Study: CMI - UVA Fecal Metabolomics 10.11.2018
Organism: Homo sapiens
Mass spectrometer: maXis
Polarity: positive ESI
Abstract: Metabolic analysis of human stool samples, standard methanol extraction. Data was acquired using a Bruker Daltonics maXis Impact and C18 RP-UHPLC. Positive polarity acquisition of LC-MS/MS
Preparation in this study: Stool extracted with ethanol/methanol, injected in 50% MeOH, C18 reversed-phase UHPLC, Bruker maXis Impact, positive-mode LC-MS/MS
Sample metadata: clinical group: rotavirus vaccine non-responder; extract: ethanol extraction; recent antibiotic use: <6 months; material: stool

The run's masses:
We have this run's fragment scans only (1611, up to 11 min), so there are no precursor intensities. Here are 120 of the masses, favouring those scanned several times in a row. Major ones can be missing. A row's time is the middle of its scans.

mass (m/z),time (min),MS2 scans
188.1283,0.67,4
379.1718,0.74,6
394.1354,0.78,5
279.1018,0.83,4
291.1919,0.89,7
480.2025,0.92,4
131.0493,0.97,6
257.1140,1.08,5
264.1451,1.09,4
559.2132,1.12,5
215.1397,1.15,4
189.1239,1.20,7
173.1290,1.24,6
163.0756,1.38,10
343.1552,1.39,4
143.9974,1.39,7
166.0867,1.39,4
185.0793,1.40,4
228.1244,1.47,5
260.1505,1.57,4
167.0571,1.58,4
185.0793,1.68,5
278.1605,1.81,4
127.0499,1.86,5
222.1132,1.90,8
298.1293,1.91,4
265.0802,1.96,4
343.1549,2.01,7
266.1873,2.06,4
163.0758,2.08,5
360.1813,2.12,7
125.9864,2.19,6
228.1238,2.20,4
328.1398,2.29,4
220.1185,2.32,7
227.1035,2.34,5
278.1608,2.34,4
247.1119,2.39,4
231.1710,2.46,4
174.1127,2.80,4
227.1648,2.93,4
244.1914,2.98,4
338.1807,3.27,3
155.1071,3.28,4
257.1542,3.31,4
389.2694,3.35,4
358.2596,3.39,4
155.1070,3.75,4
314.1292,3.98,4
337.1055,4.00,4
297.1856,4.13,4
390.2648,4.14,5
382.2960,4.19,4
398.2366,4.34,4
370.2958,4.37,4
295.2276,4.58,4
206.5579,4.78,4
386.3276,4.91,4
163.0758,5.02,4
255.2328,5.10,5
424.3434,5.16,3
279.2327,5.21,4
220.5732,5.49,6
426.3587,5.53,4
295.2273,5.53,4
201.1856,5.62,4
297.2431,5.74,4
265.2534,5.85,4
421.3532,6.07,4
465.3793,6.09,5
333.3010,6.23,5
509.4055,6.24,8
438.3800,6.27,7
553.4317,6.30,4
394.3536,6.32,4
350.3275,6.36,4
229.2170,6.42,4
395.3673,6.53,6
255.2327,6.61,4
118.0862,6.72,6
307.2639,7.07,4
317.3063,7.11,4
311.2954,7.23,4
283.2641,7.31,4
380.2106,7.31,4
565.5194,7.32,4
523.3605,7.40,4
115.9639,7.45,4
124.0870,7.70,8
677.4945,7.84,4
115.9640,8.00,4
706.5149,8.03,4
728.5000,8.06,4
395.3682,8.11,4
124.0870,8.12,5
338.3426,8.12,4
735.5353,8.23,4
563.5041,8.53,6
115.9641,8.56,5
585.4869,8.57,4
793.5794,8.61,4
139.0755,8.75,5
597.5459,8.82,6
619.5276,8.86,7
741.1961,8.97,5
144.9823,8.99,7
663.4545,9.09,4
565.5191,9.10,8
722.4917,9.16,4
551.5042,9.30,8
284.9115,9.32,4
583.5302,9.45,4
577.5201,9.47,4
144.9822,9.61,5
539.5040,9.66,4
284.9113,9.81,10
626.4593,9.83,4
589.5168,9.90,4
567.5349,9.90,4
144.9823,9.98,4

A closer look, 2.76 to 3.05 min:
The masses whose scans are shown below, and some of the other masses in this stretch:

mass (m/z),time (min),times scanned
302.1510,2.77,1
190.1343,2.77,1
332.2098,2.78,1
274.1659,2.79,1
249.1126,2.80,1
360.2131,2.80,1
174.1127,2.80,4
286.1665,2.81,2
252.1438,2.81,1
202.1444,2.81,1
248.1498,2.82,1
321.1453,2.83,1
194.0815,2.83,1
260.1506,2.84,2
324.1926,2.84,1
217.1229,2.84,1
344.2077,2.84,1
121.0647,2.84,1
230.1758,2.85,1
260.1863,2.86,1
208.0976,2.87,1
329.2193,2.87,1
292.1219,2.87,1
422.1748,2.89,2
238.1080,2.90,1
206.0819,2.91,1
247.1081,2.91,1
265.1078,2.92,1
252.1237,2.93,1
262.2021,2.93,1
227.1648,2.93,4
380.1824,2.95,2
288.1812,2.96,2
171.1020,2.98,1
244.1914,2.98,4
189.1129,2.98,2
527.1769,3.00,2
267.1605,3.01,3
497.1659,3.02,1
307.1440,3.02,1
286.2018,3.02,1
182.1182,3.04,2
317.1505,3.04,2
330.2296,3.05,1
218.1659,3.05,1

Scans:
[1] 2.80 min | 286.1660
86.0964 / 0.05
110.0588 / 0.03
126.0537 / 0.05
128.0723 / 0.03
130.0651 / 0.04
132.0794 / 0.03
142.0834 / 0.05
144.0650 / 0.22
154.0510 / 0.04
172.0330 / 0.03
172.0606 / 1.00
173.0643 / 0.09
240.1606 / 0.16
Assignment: C14H24NO5+; most likely C14H23NO5 as [M+H]+. No structure assigned. A better scan would help confirm this. (p = 0.75).
Peak formulas, by exact mass:
  86.0964 C5H12N+
  130.0651 C9H8N+
  144.0650 C6H10NO3+
  172.0606 C7H10NO4+
  240.1606 C13H22NO3+ (loss of CH2O2)

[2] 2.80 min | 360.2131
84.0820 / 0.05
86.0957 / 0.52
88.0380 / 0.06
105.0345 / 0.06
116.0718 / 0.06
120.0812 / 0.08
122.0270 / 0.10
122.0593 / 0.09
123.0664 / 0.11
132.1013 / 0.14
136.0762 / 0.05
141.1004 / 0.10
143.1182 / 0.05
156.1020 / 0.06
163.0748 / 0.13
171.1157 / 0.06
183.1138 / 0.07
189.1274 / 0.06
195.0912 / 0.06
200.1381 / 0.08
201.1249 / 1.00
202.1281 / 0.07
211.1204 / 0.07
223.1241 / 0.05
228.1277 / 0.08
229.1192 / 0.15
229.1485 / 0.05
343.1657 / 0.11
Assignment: C16H30N3O6+; most likely C16H29N3O6 as [M+H]+. No structure assigned.

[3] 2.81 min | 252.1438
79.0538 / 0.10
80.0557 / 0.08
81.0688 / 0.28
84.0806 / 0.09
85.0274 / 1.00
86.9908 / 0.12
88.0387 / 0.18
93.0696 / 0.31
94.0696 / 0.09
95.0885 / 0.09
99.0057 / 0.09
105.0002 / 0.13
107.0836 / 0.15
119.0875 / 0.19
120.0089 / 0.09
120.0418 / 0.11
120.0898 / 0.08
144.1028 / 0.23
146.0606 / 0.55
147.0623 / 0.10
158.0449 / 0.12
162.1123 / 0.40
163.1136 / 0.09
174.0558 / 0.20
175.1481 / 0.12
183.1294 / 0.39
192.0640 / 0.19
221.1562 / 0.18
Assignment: By mass alone: 144.1028 C7H14NO2+, 84.0806 C5H10N+. No confident formula. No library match.

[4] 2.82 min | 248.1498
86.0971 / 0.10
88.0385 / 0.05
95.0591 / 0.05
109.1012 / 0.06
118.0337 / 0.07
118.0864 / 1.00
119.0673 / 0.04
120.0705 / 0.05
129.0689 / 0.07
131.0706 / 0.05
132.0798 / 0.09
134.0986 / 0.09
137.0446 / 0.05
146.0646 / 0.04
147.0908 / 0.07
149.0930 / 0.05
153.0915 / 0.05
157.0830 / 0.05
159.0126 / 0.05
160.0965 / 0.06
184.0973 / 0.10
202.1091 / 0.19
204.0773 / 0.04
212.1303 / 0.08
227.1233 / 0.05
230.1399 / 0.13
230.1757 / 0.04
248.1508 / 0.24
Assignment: C11H22NO5+; most likely C11H21NO5 as [M+H]+. No structure assigned. (p = 0.78). Likely class: Carboxylic acids and derivatives.
Peak formulas, by exact mass:
  86.0971 C5H12N+
  88.0385 C3H6NO2+
  109.1012 C8H13+
  118.0864 C5H12NO2+
  131.0706 C6H11O3+
  137.0446 C4H9O5+
  153.0915 C9H13O2+
  160.0965 C7H14NO3+ (loss of C4H8O2)
  184.0973 C9H14NO3+
  230.1399 C11H20NO4+ (loss of H2O)
  248.1508 C11H22NO5+ (precursor)

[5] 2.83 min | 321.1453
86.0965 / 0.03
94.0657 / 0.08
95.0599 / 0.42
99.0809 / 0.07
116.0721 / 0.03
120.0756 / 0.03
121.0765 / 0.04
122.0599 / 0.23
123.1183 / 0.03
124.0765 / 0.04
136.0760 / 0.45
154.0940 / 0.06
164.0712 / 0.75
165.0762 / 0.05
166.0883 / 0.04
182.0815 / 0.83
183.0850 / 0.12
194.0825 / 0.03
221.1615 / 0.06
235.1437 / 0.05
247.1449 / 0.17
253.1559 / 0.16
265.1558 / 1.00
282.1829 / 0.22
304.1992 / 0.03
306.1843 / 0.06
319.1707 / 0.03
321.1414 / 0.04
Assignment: Ion formula probably C16H21N2O5+. (p = 0.80).
Peak formulas, by exact mass:
  94.0657 C6H8N+
  95.0599 C5H7N2+
  99.0809 C6H11O+
  122.0599 C7H8NO+
  124.0765 C7H10NO+
  136.0760 C8H10NO+
  164.0712 C9H10NO2+
  182.0815 C9H12NO3+
  235.1437 C13H19N2O2+ (loss of C3H2O3)
  247.1449 C14H19N2O2+ (loss of C2H2O3)
  265.1558 C14H21N2O3+ (loss of C2O2)
  321.1414 C16H21N2O5+ (precursor)

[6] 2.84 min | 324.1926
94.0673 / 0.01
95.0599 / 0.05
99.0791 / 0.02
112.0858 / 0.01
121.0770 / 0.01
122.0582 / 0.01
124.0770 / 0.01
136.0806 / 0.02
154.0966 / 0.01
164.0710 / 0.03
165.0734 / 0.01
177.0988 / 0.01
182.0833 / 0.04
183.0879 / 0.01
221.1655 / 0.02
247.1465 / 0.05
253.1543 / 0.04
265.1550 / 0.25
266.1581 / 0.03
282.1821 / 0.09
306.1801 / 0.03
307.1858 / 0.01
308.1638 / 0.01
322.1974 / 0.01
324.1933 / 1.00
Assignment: Ion formula probably C16H26N3O4+. (p = 0.83).
Peak formulas, by exact mass:
  95.0599 C5H7N2+
  164.0710 C9H10NO2+
  221.1655 C13H21N2O+
  253.1543 C13H21N2O3+ (loss of C3H5NO)
  265.1550 C14H21N2O3+ (loss of C2H5NO)
  282.1821 C14H24N3O3+ (loss of C2H2O)
  324.1933 C16H26N3O4+ (precursor)

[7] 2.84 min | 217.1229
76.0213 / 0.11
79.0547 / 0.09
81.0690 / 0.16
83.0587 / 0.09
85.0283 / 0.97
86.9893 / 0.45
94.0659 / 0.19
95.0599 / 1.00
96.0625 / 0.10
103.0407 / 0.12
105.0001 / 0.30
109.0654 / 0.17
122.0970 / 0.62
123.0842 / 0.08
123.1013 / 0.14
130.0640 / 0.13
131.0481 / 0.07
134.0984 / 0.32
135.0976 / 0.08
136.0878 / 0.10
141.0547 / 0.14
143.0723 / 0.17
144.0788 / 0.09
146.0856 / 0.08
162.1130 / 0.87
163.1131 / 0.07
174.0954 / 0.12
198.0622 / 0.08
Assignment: By mass alone: 122.0970 C8H12N+, 109.0654 C7H9O+, 95.0599 C5H7N2+, 85.0283 C4H5O2+, 79.0547 C6H7+. No confident formula. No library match.

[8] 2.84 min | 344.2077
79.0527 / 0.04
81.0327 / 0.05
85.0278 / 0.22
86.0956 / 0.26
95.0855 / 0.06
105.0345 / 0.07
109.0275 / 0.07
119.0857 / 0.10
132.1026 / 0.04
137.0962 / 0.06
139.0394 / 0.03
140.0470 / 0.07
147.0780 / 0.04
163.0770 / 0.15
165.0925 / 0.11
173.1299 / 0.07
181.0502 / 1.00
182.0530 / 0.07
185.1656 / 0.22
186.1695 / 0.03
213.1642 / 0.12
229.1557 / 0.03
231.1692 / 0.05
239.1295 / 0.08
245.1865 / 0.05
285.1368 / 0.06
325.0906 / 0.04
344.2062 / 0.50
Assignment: Ion formula probably C17H30NO6+. This spectrum alone may not be enough to confirm it. (p = 0.52).
Peak formulas, by exact mass:
  81.0327 C5H5O+
  85.0278 C4H5O2+
  86.0956 C5H12N+
  95.0855 C7H11+
  105.0345 C7H5O+
  109.0275 C6H5O2+
  119.0857 C9H11+
  132.1026 C6H14NO2+
  137.0962 C9H13O+
  181.0502 C9H9O4+
  213.1642 C16H21+
  344.2062 C17H30NO6+ (precursor)

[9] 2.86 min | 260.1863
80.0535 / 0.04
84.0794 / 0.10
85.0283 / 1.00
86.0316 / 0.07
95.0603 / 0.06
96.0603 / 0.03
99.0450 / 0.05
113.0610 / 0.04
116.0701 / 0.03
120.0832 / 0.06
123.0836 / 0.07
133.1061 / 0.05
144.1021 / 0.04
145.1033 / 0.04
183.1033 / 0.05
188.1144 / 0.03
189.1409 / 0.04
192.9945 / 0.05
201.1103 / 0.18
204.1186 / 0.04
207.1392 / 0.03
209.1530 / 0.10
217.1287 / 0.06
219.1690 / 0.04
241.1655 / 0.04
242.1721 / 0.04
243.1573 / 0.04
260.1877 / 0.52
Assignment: By mass alone: 95.0603 C5H7N2+, 85.0283 C4H5O2+. Formula candidates: C13H26NO4+, score 0.39. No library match.

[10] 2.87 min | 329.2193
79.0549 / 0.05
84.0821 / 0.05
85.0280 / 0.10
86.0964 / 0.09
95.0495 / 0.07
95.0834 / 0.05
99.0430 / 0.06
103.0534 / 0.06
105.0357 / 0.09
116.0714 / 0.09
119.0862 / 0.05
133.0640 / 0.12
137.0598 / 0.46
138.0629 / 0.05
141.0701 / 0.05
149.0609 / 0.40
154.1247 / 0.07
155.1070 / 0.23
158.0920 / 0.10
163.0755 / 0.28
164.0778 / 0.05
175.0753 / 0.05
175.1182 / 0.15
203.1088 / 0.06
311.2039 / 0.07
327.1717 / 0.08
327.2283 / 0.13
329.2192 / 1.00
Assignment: C15H29N4O4+; most likely C15H28N4O4 as [M+H]+. No structure assigned. (p = 0.83). Likely class: Carboxylic acids and derivatives.
Peak formulas, by exact mass:
  79.0549 C6H7+
  85.0280 C4H5O2+
  86.0964 C5H12N+
  95.0495 C6H7O+
  103.0534 C8H7+
  116.0714 C5H10NO2+
  119.0862 C9H11+
  133.0640 C9H9O+
  137.0598 C8H9O2+
  141.0701 C11H9+
  155.1070 C9H15O2+
  158.0920 C6H12N3O2+
  163.0755 C10H11O2+
  175.0753 C11H11O2+
  175.1182 C6H15N4O2+
  329.2192 C15H29N4O4+ (precursor)

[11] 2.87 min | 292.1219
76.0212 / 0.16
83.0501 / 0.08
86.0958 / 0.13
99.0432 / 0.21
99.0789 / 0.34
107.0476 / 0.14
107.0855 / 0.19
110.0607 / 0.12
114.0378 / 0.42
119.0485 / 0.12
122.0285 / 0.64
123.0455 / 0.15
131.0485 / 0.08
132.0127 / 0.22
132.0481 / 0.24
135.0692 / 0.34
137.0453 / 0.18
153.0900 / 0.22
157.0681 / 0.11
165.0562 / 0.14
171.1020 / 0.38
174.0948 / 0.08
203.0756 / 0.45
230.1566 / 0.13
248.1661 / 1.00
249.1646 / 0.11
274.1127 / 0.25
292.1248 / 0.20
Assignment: The ion is C12H22NO5S+. A better scan would help confirm this.

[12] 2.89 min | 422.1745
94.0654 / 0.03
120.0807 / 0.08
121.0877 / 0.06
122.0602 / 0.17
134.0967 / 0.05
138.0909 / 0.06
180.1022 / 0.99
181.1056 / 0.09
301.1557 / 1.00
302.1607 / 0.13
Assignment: Ion formula probably C20H28N3O5S+. (p = 0.62).
Peak formulas, by exact mass:
  120.0807 C8H10N+
  122.0602 C7H8NO+
  134.0967 C9H12N+
  138.0909 C8H12NO+
  180.1022 C10H14NO2+
  301.1557 C17H21N2O3+

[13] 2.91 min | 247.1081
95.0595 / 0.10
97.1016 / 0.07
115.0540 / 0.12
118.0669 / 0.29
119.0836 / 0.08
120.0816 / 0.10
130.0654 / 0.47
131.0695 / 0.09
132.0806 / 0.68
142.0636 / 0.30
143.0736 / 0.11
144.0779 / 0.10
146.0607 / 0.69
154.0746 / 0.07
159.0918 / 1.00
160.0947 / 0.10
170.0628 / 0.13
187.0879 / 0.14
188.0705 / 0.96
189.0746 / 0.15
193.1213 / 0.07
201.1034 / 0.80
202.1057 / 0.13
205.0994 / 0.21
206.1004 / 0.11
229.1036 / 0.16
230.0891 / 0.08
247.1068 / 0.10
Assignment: [M+H]+ of C13H14N2O3, probably N-Acetyltryptophan, CC(=O)NC(Cc1c[nH]c2ccccc12)C(=O)O. (p = 0.85). Likely class: Carboxylic acids and derivatives.
Ranked candidates for C13H14N2O3 [M+H]+:
  N-Acetyltryptophan, CC(=O)NC(Cc1c[nH]c2ccccc12)C(=O)O (0.85)
  something else (0.15)
Peak formulas, by exact mass:
  95.0595 C5H7N2+
  115.0540 C9H7+
  120.0816 C8H10N+
  130.0654 C9H8N+ indolylmethyl (quinolinium)
  132.0806 C9H10N+
  143.0736 C10H9N+•
  146.0607 C9H8NO+
  159.0918 C10H11N2+ tryptophan immonium
  188.0705 C11H10NO2+ (loss of C2H5NO)
  201.1034 C12H13N2O+ (loss of CH2O2)
  247.1068 C13H15N2O3+ (precursor)

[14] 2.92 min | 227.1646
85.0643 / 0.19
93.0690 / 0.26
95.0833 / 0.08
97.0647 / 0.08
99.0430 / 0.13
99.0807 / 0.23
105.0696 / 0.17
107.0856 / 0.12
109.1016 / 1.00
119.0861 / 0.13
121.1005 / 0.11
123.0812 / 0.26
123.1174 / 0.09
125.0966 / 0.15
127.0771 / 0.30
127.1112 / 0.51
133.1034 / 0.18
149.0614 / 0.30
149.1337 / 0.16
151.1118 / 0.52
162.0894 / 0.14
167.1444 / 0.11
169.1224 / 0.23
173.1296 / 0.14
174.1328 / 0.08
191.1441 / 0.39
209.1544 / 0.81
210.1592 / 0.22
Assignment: C13H23O3+; most likely C13H22O3 as [M+H]+. No structure assigned. (p = 0.88).
Ranked candidates for C13H22O3 [M+H]+:
  6,6-dimethyl-2,5,10-undecanetrione, CC(=O)CCCC(C)(C)C(=O)CCC(C)=O (0.19)
  something else (0.81)
Peak formulas, by exact mass:
  85.0643 C5H9O+
  97.0647 C6H9O+
  99.0807 C6H11O+
  105.0696 C8H9+
  107.0856 C8H11+
  109.1016 C8H13+
  119.0861 C9H11+
  121.1005 C9H13+
  123.0812 C8H11O+
  123.1174 C9H15+
  125.0966 C8H13O+
  127.1112 C8H15O+
  151.1118 C10H15O+ (loss of C3H8O2)
  169.1224 C10H17O2+ (loss of C3H6O)
  191.1441 C13H19O+ (loss of 2 H2O)
  209.1544 C13H21O2+ (loss of H2O)

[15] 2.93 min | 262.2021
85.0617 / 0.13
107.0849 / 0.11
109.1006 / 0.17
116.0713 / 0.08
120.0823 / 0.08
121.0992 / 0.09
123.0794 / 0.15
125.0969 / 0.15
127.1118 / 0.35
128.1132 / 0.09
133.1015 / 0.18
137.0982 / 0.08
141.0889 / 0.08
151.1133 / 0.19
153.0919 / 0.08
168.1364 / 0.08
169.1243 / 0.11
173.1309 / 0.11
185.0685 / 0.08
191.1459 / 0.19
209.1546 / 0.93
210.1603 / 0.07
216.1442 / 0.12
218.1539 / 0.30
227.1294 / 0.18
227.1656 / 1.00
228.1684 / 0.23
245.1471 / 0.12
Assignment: The ion is C13H28NO4+. A better scan would help confirm this.

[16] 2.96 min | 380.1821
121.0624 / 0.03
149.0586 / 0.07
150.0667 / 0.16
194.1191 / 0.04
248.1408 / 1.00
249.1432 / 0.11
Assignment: [M+H]+ of C18H25N3O6, probably CCCCCC(=O)Cc1cnc2ccn(C3OC(CO)C(O)C3O)c(=O)n12. (p = 0.75). Likely class: Pyrimidine nucleosides.
Ranked candidates for C18H25N3O6 [M+H]+:
  CCCCCC(=O)Cc1cnc2ccn(C3OC(CO)C(O)C3O)c(=O)n12 (0.75)
  something else (0.25)
Peak formulas, by exact mass:
  150.0667 C7H8N3O+
  248.1408 C15H20O3+•

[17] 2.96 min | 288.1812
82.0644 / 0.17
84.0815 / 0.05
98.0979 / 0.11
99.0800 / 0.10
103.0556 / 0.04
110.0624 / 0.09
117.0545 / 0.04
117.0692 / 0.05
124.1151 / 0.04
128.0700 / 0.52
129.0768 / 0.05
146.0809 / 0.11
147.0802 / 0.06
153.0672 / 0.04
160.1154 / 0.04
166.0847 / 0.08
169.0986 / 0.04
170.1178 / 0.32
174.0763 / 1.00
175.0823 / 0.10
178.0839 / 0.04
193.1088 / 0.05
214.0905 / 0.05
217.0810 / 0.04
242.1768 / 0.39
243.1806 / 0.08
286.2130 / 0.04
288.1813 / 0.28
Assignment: Ion formula probably C14H26NO5+. (p = 0.68).
Peak formulas, by exact mass:
  82.0644 C5H8N+
  84.0815 C5H10N+
  99.0800 C6H11O+
  117.0692 C9H9+
  128.0700 C6H10NO2+
  146.0809 C6H12NO3+
  147.0802 C10H11O+
  170.1178 C9H16NO2+
  174.0763 C7H12NO4+
  288.1813 C14H26NO5+ (precursor)

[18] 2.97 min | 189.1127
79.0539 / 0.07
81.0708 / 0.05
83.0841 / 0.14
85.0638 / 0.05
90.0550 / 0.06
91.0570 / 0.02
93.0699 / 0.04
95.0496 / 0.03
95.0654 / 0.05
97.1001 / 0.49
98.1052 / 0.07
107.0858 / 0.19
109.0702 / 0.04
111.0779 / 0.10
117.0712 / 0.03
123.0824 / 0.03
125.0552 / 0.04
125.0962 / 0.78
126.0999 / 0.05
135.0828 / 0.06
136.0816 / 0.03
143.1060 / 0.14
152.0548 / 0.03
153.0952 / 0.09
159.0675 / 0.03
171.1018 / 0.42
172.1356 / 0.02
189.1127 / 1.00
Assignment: Tentatively Azelaic acid, O=C(O)CCCCCCCC(=O)O (C9H16O4, [M+H]+). (p = 0.64). Likely class: Fatty Acyls. A better scan would help confirm this.
Ranked candidates for C9H16O4 [M+H]+:
  Azelaic acid, O=C(O)CCCCCCCC(=O)O (0.64)
  something else (0.36)
Peak formulas, by exact mass:
  79.0539 C6H7+
  81.0708 C6H9+
  93.0699 C7H9+
  107.0858 C8H11+
  125.0962 C8H13O+ (loss of CH2O2 + H2O)
  143.1060 C8H15O2+ (loss of CH2O2)
  171.1018 C9H15O3+ (loss of H2O)
  189.1127 C9H17O4+ (precursor)

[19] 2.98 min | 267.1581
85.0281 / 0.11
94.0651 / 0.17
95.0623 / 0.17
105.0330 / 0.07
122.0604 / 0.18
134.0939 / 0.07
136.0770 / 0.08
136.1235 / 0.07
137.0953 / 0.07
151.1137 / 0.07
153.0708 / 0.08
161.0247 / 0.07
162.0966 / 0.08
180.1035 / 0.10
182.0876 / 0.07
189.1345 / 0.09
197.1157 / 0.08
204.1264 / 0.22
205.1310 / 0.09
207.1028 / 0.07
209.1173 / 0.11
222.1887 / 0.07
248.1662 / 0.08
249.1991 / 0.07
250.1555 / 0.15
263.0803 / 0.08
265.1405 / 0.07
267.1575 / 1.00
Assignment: By mass alone: 94.0651 C6H8N+, 85.0281 C4H5O2+. No confident formula. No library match.

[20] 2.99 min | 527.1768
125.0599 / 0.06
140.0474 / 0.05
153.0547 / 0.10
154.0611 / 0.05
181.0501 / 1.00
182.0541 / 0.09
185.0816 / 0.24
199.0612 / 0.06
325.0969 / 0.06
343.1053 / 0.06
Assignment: [M+H]+ of C24H30O13; a weak lead is COc1cc(C(=O)OCC2OC(Oc3cc(OC)c(OC)c(OC)c3)C(O)C(O)C2O)cc(OC)c1O or something close to it. (p = 0.53). Likely class: Tannins.
Ranked candidates for C24H30O13 [M+H]+:
  COc1cc(C(=O)OCC2OC(Oc3cc(OC)c(OC)c(OC)c3)C(O)C(O)C2O)cc(OC)c1O (0.12)
  COc1cc(OC)c(OC2OC(COC(=O)c3cc(OC)c(O)c(OC)c3)C(O)C(O)C2O)c(OC)c1 (in silico) (0.04)
  something else (0.84)
Peak formulas, by exact mass:
  125.0599 C7H9O2+
  153.0547 C8H9O3+
  181.0501 C9H9O4+
  185.0816 C9H13O4+
  199.0612 C9H11O5+

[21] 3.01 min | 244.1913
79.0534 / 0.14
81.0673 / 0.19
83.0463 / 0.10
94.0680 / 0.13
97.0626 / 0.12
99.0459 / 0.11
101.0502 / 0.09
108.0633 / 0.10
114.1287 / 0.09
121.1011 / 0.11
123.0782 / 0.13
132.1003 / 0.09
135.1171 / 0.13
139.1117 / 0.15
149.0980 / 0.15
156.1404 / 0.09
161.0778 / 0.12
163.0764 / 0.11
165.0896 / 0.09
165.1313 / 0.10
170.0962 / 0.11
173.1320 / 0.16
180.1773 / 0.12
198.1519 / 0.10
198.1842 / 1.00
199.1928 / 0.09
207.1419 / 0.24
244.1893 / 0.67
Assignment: By mass alone: 173.1320 C13H17+, 139.1117 C9H15O+. No confident formula. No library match.

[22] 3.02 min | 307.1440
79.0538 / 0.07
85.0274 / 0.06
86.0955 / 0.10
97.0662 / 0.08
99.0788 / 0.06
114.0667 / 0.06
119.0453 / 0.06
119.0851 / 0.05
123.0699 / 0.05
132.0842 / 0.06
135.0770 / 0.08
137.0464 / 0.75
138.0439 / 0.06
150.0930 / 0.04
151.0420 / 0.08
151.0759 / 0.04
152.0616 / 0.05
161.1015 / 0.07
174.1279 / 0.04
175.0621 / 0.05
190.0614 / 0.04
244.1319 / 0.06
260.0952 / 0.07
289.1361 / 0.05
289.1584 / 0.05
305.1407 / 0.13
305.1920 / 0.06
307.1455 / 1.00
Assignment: By mass alone: 174.1279 C12H16N+, 151.0759 C9H11O2+, 119.0851 C9H11+, 79.0538 C6H7+. No confident formula. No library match.

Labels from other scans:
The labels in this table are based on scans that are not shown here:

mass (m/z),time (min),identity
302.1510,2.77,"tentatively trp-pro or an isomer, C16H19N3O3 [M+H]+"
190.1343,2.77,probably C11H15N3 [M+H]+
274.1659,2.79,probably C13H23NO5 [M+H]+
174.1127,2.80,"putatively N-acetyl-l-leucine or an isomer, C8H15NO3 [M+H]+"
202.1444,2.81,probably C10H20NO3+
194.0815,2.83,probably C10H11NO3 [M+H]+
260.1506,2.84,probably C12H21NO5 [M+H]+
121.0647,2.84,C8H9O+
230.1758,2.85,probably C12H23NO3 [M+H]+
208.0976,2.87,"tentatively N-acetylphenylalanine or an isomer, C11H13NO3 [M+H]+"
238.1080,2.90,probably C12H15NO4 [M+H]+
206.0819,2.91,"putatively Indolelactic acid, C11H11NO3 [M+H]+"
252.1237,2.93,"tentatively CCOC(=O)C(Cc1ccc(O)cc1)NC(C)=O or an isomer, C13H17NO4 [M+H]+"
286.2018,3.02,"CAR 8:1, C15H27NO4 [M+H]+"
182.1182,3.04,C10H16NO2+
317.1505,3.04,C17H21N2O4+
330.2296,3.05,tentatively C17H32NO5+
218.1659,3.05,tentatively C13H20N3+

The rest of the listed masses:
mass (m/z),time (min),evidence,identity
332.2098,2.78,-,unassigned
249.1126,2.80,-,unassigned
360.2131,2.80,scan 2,probably C16H29N3O6 [M+H]+
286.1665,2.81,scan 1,probably C14H23NO5 [M+H]+
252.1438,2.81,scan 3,unassigned
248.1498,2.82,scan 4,probably C11H21NO5 [M+H]+
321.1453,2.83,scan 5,tentatively C16H21N2O5+
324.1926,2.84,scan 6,tentatively C16H26N3O4+
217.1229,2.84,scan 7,unassigned
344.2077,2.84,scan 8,tentatively C17H30NO6+
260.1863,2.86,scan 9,unassigned
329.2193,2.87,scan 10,probably C15H28N4O4 [M+H]+
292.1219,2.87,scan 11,probably C12H22NO5S+
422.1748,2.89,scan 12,tentatively C20H28N3O5S+
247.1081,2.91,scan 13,"likely N-Acetyltryptophan, C13H14N2O3 [M+H]+"
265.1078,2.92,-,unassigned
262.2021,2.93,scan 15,probably C13H28NO4+
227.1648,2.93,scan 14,probably C13H22O3 [M+H]+
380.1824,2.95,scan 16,"likely CCCCCC(=O)Cc1cnc2ccn(C3OC(CO)C(O)C3O)c(=O)n12, C18H25N3O6 [M+H]+"
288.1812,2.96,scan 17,tentatively C14H26NO5+
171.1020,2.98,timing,probably [M+H-H2O]+ of the molecule that gives 189.1129 (tentatively Azelaic acid)
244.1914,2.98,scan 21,unassigned
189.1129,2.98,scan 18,"tentatively Azelaic acid, C9H16O4 [M+H]+"
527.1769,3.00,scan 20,"tentatively COc1cc(C(=O)OCC2OC(Oc3cc(OC)c(OC)c(OC)c3)C(O)C(O)C2O)cc(OC)c1O or an isomer, C24H30O13 [M+H]+"
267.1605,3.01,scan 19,unassigned
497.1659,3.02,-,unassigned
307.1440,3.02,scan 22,unassigned

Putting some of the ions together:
- At 2.98 min, 2 masses probably come from one molecule, tentatively Azelaic acid (C9H16O4): 189.1129 [M+H]+ and 171.1020 [M+H-H2O]+.